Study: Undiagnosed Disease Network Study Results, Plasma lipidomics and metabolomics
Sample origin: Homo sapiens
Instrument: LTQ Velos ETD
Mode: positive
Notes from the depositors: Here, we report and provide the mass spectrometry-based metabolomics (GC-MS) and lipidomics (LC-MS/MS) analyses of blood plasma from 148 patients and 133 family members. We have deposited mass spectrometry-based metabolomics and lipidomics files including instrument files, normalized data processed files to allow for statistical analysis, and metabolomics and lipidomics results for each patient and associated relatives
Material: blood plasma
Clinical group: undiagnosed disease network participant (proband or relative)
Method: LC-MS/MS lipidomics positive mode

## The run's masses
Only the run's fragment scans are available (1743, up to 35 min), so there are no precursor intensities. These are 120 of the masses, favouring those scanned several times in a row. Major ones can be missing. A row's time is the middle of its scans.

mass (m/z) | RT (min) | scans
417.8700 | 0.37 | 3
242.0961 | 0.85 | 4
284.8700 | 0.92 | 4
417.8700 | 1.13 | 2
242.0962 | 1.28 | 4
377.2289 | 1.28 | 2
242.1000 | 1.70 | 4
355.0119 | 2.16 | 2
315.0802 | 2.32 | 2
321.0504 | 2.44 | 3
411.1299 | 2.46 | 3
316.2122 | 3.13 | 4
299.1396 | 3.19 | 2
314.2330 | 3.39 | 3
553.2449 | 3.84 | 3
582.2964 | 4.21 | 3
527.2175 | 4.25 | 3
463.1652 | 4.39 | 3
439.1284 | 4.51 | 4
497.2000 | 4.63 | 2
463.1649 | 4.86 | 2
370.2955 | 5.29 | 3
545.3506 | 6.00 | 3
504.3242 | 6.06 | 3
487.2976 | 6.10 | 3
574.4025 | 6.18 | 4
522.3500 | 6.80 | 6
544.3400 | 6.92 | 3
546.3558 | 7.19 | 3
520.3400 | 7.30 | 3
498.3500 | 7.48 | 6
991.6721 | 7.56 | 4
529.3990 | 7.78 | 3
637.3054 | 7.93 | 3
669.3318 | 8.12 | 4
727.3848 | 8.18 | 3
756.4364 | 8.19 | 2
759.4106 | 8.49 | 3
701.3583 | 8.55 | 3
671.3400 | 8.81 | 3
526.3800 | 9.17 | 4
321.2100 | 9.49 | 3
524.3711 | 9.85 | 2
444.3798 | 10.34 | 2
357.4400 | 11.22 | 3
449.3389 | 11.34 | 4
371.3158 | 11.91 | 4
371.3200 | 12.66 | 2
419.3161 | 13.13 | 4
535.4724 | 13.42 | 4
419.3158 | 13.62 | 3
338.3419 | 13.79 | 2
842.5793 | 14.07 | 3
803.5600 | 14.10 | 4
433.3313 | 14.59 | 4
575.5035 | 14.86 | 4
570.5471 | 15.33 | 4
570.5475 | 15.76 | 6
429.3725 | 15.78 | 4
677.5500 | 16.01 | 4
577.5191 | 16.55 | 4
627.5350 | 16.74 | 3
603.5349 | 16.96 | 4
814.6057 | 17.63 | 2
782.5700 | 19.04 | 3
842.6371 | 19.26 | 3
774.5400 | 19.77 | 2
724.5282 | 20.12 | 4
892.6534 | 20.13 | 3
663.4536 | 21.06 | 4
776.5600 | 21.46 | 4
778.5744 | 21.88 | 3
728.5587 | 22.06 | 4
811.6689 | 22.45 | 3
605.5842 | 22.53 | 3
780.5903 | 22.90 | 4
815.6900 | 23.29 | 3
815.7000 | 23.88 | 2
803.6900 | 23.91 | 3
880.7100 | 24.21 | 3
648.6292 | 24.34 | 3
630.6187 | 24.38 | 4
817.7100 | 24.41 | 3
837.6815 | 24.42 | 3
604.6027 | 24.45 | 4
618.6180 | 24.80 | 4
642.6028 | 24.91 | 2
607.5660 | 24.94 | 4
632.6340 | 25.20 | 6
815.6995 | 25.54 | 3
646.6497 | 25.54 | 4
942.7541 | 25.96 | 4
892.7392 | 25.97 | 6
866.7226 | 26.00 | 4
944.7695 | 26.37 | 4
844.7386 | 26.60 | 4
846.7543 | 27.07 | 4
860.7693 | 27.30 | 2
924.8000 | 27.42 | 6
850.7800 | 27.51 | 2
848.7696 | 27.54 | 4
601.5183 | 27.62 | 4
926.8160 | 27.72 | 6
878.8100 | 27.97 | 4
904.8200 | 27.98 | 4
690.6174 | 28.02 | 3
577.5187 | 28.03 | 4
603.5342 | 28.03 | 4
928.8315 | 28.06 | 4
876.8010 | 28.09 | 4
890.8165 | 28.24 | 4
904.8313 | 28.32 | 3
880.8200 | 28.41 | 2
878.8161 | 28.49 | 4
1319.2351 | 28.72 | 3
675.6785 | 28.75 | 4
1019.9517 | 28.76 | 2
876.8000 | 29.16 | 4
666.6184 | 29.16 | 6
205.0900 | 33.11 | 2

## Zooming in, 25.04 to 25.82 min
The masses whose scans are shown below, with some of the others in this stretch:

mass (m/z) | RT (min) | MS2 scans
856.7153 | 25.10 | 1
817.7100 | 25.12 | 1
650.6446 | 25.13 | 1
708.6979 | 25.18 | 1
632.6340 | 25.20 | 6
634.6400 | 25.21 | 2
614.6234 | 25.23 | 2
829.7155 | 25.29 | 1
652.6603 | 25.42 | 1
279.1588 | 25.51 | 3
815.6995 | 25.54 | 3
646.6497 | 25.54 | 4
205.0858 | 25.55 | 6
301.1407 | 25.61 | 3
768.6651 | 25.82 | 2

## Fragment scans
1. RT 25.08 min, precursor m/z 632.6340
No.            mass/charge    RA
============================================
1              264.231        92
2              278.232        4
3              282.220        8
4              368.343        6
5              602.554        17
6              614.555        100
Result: Tentative composition C42H82NO2+. A better scan would help confirm this. Some main peaks are unassigned, so the spectrum may be mixed.

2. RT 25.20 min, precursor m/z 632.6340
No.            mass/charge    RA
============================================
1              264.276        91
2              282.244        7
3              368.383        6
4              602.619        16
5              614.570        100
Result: Tentative composition C42H82NO2+. A better scan would help confirm this. Some main peaks are unassigned, so the spectrum may be mixed.

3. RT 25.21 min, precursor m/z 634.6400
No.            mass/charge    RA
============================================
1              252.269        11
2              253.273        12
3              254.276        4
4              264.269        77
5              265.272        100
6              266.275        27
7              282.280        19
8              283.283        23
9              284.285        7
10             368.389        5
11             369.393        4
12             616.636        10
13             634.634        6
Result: Tentative composition C42H82NO2+. The selected precursor is its M+2 isotope peak.

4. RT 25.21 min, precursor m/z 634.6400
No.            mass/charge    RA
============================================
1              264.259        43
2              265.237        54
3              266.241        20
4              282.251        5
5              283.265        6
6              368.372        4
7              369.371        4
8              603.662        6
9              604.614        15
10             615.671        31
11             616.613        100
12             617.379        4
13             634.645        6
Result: Tentative composition C42H82NO2+. The selected precursor is its M+2 isotope peak.

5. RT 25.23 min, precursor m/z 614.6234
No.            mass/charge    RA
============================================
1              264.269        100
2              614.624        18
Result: A weak lead: Cer 42:1;O2, C42H83NO3, [M+H-2H2O]+.
Fragment ions:
- 264.269 = C18H34N+
- 614.624 = C42H80NO+ precursor

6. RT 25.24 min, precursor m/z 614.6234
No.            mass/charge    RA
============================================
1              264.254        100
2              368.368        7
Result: Tentative composition C42H80NO+. A better scan would help confirm this. Some main peaks are unassigned, so the spectrum may be mixed.

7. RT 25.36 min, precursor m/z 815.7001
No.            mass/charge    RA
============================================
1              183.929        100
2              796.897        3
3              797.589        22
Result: Tentative composition C47H96N2O6P+. Some main peaks are unassigned, so the spectrum may be mixed.

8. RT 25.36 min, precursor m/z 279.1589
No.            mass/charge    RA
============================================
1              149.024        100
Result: Likely formula C16H22O4 ([M+H]+, ion C16H23O4+). Likely class: Benzene and substituted derivatives.
Structure candidates for C16H22O4 [M+H]+, most likely first:
- Dibutyl phthalate, CCCCOC(=O)c1ccccc1C(=O)OCCCC, p=27%
- Octyl hydrogen phthalate, CCCCCCCCOC(=O)c1ccccc1C(=O)O, p=5%
- Diisobutyl phthalate, CC(C)COC(=O)c1ccccc1C(=O)OCC(C)C, p=5%
- other, p=63%
Fragment ions:
- 149.024 = C8H5O3+

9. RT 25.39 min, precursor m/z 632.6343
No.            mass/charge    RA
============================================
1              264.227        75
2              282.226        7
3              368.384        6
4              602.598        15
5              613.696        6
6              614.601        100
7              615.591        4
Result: Likely the lipid Cer 42:1;O2 (C42H83NO3, [M+H-H2O]+). A better scan would help confirm this.
Fragment ions:
- 614.601 = C42H78O2+•

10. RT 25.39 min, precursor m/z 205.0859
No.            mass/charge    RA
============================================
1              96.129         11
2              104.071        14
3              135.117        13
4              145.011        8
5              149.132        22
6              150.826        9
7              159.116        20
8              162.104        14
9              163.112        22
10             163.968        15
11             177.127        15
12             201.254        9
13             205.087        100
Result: Tentative composition C12H13O3+. A better scan would help confirm this.

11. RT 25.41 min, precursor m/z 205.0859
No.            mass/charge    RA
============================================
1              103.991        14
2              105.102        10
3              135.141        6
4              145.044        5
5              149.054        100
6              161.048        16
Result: Tentative composition C12H13O3+. A better scan would help confirm this. Some main peaks are unassigned, so the spectrum may be mixed.

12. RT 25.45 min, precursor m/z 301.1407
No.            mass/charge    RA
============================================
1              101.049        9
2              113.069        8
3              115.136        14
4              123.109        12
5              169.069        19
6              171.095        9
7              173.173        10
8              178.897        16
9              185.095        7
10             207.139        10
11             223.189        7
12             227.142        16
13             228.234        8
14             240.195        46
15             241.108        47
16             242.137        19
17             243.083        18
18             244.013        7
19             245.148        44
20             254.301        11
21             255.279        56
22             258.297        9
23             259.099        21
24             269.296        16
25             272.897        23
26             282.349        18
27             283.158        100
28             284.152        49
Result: Tentative composition C16H22NaO4+. A better scan would help confirm this. Some main peaks are unassigned, so the spectrum may be mixed.

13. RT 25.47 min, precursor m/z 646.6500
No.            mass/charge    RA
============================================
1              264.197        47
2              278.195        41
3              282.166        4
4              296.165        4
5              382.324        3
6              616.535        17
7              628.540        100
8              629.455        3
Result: Ion formula C43H84NO2+; adduct and structure open. A better scan would help confirm this. Some main peaks are unassigned, so the spectrum may be mixed.

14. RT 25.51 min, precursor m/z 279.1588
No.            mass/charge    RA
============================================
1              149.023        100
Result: Likely formula C16H22O4 ([M+H]+, ion C16H23O4+). Likely class: Benzene and substituted derivatives. A better scan would help confirm this.
Structure candidates for C16H22O4 [M+H]+, most likely first:
- Dibutyl phthalate, CCCCOC(=O)c1ccccc1C(=O)OCCCC, p=25%
- Diisobutyl phthalate, CC(C)COC(=O)c1ccccc1C(=O)OCC(C)C, p=6%
- Octyl hydrogen phthalate, CCCCCCCCOC(=O)c1ccccc1C(=O)O, p=4%
- other, p=65%
Fragment ions:
- 149.023 = C8H5O3+

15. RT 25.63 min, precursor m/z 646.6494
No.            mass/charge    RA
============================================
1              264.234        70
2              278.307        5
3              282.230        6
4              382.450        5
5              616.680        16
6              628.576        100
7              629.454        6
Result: Tentative composition C43H84NO2+. A better scan would help confirm this. Some main peaks are unassigned, so the spectrum may be mixed.

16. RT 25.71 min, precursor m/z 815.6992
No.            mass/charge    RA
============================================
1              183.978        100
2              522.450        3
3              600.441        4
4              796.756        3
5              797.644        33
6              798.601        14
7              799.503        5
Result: Tentative composition C47H96N2O6P+.

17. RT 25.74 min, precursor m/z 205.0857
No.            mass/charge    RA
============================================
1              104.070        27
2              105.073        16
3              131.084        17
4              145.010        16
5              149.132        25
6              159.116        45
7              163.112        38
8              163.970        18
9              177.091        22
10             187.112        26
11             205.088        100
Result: Tentative composition C12H13O3+. A better scan would help confirm this.

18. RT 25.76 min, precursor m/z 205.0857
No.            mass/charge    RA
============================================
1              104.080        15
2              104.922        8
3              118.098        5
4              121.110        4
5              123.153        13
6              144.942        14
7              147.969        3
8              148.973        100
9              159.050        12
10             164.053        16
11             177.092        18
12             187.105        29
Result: Tentative composition C12H13O3+. A better scan would help confirm this. Some main peaks are unassigned, so the spectrum may be mixed.

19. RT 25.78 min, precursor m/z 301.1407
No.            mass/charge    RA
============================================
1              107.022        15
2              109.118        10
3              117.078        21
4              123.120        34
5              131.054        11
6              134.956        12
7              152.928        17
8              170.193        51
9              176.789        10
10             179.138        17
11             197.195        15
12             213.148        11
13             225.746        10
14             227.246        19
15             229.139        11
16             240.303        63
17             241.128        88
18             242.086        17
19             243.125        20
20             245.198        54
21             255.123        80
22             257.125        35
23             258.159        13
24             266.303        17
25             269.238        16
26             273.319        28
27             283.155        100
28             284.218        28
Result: Tentative composition C16H22NaO4+. A better scan would help confirm this. Some main peaks are unassigned, so the spectrum may be mixed.

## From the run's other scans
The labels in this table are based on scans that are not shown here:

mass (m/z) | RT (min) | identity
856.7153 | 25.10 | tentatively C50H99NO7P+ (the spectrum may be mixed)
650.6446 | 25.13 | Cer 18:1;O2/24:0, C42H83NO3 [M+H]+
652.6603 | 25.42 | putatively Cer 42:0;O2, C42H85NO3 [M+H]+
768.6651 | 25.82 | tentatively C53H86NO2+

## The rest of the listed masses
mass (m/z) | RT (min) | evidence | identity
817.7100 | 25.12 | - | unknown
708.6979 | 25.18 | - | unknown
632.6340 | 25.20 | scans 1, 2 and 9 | likely Cer 42:1;O2, C42H83NO3 [M+H-H2O]+
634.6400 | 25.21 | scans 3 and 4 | perhaps an isotope peak of C42H82NO2+
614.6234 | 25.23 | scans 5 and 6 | tentatively Cer 42:1;O2, C42H83NO3 [M+H-2H2O]+
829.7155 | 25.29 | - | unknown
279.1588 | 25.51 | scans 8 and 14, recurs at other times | probably C16H22O4 [M+H]+ (perhaps background, or a peak's tail)
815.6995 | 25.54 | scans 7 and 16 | tentatively C47H96N2O6P+ (the spectrum may be mixed)
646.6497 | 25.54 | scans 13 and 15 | probably C43H84NO2+ (the spectrum may be mixed)
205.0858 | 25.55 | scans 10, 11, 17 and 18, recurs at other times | tentatively C12H13O3+ (perhaps background, or a peak's tail)
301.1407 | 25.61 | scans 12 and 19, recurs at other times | tentatively C16H22NaO4+ (the spectrum may be mixed) (perhaps background, or a peak's tail)